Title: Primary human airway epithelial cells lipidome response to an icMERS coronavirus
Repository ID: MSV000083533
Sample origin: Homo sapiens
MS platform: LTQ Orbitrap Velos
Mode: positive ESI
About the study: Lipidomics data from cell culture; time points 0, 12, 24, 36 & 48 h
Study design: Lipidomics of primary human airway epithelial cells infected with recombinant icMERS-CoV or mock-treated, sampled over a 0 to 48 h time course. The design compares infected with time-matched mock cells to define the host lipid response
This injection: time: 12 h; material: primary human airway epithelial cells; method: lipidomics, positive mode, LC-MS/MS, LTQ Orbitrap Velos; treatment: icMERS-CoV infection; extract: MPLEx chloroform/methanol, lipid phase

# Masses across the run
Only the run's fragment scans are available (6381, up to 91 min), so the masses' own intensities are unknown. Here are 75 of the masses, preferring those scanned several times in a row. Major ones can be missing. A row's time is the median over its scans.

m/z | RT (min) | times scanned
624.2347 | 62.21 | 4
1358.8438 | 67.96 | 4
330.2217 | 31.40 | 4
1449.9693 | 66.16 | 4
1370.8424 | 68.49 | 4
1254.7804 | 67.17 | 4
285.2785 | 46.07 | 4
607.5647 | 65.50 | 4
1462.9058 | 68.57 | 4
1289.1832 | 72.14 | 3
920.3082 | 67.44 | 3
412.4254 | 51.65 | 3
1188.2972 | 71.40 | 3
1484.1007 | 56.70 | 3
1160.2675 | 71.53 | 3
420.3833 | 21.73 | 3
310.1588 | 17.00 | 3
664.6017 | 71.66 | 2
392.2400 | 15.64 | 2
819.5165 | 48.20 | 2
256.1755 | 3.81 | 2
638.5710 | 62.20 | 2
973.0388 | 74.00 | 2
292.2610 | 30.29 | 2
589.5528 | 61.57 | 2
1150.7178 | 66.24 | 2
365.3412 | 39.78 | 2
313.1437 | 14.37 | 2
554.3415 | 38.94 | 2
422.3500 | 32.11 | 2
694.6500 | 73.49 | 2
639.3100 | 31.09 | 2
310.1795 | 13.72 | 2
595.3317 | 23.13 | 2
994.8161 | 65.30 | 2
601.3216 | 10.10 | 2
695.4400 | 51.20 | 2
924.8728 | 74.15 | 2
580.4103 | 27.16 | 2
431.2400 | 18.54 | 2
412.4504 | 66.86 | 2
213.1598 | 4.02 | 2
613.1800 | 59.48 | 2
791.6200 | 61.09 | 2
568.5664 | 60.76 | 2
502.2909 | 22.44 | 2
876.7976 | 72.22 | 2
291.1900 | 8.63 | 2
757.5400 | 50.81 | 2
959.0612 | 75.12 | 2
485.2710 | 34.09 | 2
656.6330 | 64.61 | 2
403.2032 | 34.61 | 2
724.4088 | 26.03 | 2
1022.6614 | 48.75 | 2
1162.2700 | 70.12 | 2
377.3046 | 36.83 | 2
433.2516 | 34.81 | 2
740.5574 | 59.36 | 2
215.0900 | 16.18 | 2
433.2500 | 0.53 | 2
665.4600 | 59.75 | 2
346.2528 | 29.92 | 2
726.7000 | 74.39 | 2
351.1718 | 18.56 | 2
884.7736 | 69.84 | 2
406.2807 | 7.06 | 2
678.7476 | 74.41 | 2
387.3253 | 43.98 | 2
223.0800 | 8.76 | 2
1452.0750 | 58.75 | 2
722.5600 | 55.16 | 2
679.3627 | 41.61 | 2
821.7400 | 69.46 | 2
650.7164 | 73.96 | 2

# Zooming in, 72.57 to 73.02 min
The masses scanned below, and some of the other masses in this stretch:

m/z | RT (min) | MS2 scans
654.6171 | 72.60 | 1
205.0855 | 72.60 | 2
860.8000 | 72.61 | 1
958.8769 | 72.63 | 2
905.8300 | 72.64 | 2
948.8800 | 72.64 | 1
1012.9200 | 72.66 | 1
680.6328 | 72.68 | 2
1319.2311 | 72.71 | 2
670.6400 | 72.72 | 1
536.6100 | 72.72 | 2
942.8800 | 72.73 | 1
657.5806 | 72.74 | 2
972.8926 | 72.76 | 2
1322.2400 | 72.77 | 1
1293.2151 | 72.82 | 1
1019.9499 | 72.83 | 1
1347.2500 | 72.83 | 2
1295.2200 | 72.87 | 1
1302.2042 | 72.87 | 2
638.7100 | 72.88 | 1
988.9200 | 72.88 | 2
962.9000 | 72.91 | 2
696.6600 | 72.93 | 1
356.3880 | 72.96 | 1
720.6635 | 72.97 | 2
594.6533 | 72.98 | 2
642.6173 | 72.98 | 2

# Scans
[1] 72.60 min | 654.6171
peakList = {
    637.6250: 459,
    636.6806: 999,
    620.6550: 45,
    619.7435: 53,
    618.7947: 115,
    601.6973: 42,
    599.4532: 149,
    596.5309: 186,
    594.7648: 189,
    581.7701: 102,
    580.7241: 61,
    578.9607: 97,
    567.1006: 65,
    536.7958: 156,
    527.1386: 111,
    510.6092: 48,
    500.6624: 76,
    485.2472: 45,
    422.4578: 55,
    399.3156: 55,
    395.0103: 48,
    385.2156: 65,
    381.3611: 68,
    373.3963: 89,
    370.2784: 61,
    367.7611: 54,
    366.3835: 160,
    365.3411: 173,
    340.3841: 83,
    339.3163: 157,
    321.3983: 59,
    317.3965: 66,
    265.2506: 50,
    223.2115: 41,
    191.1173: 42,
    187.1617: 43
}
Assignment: Ion formula probably C44H80NO2+.

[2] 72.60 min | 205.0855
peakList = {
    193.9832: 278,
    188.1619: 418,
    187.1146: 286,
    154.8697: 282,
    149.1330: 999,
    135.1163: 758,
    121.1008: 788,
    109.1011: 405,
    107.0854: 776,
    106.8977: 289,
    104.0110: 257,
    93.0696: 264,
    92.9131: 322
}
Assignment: Ion formula probably C12H13O3+. A better scan would help confirm this.

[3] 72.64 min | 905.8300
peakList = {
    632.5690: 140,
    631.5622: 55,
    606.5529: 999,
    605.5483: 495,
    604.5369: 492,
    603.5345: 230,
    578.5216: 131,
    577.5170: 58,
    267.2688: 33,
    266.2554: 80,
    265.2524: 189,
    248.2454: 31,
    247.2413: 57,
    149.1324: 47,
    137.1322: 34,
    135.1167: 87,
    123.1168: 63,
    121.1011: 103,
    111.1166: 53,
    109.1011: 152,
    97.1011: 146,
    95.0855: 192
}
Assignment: Ion formula probably C57H110NO6+. The selected precursor is its M+1 isotope peak.

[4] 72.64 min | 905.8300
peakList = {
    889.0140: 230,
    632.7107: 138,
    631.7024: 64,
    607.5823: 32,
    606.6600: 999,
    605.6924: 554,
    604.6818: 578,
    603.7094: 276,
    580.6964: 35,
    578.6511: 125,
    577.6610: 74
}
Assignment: Ion formula probably C57H110NO6+. The selected precursor is its M+1 isotope peak.

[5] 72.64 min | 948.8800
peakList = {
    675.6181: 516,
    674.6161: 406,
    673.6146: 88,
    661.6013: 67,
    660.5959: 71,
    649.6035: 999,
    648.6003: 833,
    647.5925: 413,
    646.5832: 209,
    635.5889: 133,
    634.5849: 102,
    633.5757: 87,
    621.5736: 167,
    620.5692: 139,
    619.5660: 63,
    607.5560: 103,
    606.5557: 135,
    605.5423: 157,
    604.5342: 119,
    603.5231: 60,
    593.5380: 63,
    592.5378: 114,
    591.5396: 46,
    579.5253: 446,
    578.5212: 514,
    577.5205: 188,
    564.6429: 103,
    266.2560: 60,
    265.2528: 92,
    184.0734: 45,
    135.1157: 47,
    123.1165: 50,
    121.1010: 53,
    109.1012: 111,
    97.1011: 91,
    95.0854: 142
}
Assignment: By mass alone: 123.1165 C9H15+, 121.1010 C9H13+, 109.1012 C8H13+, 97.1011 C7H13+, 95.0854 C7H11+.

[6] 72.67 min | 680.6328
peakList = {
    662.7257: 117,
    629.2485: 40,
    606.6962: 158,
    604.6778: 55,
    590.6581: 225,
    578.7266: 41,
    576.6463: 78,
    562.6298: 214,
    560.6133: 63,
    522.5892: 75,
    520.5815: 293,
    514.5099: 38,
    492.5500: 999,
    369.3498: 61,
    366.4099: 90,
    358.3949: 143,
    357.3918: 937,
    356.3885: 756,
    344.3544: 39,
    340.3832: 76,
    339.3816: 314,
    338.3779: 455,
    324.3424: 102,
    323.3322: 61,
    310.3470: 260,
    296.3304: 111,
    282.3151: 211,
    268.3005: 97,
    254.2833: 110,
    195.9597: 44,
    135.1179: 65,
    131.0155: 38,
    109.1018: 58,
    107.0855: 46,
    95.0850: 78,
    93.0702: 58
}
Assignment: Ion formula probably C46H82NO2+. A better scan would help confirm this.
Assigned peaks: m/z 560.6133 C39H78N+; m/z 520.5815 C36H74N+; m/z 492.5500 C34H70N+; m/z 369.3498 C27H45+; m/z 366.4099 C25H52N+; m/z 356.3885 C23H50NO+; m/z 338.3779 C23H48N+; m/z 323.3322 C22H43O+; m/z 310.3470 C21H44N+; m/z 296.3304 C20H42N+; m/z 282.3151 C19H40N+; m/z 268.3005 C18H38N+; m/z 254.2833 C17H36N+; m/z 109.1018 C8H13+; m/z 107.0855 C8H11+; m/z 95.0850 C7H11+; m/z 93.0702 C7H9+

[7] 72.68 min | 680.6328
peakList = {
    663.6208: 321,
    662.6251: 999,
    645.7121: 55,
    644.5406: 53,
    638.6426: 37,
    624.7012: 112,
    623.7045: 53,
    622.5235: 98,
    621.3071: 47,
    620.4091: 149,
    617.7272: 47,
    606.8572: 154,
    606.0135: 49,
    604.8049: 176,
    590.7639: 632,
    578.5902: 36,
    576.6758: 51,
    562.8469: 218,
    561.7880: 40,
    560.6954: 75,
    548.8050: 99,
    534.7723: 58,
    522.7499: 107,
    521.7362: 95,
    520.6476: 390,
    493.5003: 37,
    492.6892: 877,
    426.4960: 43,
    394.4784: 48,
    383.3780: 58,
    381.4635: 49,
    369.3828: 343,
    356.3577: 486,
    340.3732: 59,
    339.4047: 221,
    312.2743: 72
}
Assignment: Ion formula probably C46H82NO2+.

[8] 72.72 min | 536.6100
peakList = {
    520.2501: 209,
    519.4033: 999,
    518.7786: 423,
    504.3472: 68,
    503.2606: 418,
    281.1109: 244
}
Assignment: Ion formula probably C37H78N+. A better scan would help confirm this.

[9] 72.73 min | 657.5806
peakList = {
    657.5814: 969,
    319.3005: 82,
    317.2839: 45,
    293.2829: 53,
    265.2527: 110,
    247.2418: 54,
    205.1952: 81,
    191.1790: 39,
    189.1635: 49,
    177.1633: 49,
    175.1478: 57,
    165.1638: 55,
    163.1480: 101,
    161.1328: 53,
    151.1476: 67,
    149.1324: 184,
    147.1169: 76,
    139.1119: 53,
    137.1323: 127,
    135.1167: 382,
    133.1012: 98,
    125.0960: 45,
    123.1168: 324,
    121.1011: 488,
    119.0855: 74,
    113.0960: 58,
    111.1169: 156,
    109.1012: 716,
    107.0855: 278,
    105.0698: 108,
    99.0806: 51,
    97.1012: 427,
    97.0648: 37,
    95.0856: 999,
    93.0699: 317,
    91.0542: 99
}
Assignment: Ion C43H77O4+, likely [M+H-H2O]+ of C43H78O5; structure open. Likely class: Glycerolipids.
Assigned peaks: m/z 657.5814 precursor; m/z 319.3005 C22H39O+; m/z 317.2839 C22H37O+; m/z 293.2829 C20H37O+; m/z 265.2527 C18H33O+; m/z 247.2418 C18H31+; m/z 205.1952 C15H25+; m/z 189.1635 C14H21+; m/z 177.1633 C13H21+; m/z 175.1478 C13H19+; m/z 165.1638 C12H21+; m/z 163.1480 C12H19+; m/z 161.1328 C12H17+; m/z 151.1476 C11H19+; m/z 149.1324 C11H17+; m/z 147.1169 C11H15+; m/z 139.1119 C9H15O+; m/z 137.1323 C10H17+; m/z 135.1167 C10H15+; m/z 133.1012 C10H13+; m/z 125.0960 C8H13O+; m/z 123.1168 C9H15+; m/z 121.1011 C9H13+; m/z 119.0855 C9H11+; m/z 113.0960 C7H13O+; m/z 111.1169 C8H15+; m/z 109.1012 C8H13+; m/z 107.0855 C8H11+; m/z 105.0698 C8H9+; m/z 99.0806 C6H11O+; m/z 97.1012 C7H13+; m/z 95.0856 C7H11+; m/z 93.0699 C7H9+; m/z 91.0542 C7H7+

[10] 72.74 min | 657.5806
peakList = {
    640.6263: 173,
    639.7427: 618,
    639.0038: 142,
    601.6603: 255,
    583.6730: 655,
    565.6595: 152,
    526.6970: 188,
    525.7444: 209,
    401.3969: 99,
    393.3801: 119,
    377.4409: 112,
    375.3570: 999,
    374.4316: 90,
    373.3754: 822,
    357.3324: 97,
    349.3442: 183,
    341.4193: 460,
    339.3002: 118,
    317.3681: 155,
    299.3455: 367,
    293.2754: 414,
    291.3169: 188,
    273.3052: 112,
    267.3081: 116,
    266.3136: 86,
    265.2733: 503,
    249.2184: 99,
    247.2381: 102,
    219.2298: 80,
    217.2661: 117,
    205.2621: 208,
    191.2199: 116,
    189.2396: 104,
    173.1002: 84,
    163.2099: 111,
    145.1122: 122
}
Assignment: The ion is C43H77O4+. A better scan would help confirm this.

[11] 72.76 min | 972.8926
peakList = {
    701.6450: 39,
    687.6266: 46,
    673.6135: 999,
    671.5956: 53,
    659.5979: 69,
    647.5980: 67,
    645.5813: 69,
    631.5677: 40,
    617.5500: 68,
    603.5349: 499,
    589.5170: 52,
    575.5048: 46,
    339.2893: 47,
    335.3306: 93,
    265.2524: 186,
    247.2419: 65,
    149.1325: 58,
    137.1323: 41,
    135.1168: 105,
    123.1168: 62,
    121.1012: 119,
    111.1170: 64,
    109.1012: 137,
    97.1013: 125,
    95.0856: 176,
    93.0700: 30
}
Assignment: Level 3: TG 59:3 | C62H114O6 | [M+NH4]+.
Assigned peaks: m/z 687.6266 C45H83O4+; m/z 673.6135 C44H81O4+; m/z 671.5956 C44H79O4+; m/z 659.5979 C43H79O4+; m/z 647.5980 C42H79O4+; m/z 645.5813 C42H77O4+; m/z 631.5677 C41H75O4+; m/z 617.5500 C40H73O4+; m/z 603.5349 C39H71O4+; m/z 589.5170 C38H69O4+; m/z 575.5048 C37H67O4+; m/z 339.2893 C21H39O3+; m/z 335.3306 C23H43O+; m/z 265.2524 C18H33O+; m/z 247.2419 C18H31+; m/z 149.1325 C11H17+; m/z 137.1323 C10H17+; m/z 135.1168 C10H15+; m/z 123.1168 C9H15+; m/z 121.1012 C9H13+; m/z 111.1170 C8H15+; m/z 109.1012 C8H13+; m/z 97.1013 C7H13+; m/z 95.0856 C7H11+

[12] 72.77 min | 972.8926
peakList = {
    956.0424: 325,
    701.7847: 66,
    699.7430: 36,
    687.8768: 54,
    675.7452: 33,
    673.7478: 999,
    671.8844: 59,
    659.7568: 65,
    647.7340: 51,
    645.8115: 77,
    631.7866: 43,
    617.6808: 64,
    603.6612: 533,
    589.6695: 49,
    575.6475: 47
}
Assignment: Ion formula probably C62H118NO6+. Likely class: Glycerolipids.
Assigned peaks: m/z 575.6475 C41H83+

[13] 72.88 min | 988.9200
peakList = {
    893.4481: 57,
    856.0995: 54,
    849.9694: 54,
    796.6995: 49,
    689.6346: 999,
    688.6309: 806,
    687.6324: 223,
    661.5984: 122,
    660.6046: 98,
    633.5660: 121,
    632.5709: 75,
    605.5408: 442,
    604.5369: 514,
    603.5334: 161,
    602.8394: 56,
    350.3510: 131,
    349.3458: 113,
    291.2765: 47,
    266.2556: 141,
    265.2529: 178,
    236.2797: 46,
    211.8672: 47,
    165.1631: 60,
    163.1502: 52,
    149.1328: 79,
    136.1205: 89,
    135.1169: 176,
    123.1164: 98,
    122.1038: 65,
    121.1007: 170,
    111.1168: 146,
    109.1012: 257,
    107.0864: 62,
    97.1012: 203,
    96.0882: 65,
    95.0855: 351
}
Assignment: Ion formula probably C63H120NO6+. The selected precursor is its M+2 isotope peak.

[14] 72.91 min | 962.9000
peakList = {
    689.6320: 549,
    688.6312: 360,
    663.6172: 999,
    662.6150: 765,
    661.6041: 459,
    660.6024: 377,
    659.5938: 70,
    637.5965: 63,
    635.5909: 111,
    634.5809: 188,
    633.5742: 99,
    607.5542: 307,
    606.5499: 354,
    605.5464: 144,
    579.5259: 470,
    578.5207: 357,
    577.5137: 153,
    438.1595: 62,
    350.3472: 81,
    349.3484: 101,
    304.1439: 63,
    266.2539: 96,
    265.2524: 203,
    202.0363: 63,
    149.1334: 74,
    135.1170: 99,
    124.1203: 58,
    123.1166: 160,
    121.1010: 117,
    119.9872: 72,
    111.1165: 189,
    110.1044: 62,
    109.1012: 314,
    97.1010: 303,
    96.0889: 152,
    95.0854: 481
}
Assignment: By mass alone: 149.1334 C11H17+, 135.1170 C10H15+, 123.1166 C9H15+, 121.1010 C9H13+, 111.1165 C8H15+, 109.1012 C8H13+, 97.1010 C7H13+, 95.0854 C7H11+.

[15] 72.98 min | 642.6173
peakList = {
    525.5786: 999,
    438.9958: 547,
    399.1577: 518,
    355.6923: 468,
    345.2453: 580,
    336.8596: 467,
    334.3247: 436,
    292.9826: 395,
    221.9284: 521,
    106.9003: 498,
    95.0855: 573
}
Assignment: Ion formula probably C43H80NO2+.

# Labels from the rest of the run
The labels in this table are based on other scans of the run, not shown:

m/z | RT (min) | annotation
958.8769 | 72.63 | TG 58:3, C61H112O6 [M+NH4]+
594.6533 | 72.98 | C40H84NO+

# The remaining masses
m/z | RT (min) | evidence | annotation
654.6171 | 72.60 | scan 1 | tentatively C44H80NO2+
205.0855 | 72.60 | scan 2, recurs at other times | tentatively C12H13O3+ (perhaps background, or a peak's tail)
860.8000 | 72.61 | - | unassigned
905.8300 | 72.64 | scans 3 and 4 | perhaps an isotope peak of C57H110NO6+
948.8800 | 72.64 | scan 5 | unassigned
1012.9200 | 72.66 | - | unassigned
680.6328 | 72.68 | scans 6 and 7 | tentatively C46H82NO2+
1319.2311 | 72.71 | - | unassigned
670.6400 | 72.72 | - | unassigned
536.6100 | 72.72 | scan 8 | tentatively C37H78N+
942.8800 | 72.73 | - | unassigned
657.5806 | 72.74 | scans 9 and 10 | probably C43H78O5 [M+H-H2O]+
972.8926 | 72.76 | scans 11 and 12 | TG 59:3, C62H114O6 [M+NH4]+
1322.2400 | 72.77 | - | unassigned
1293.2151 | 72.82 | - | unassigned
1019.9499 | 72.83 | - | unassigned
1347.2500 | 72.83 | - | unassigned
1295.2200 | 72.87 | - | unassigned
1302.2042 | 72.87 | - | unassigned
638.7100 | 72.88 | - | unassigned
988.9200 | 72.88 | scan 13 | perhaps an isotope peak of C63H120NO6+
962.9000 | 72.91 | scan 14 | unassigned
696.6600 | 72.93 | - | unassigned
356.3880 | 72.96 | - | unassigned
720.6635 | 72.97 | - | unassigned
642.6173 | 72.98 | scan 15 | tentatively C43H80NO2+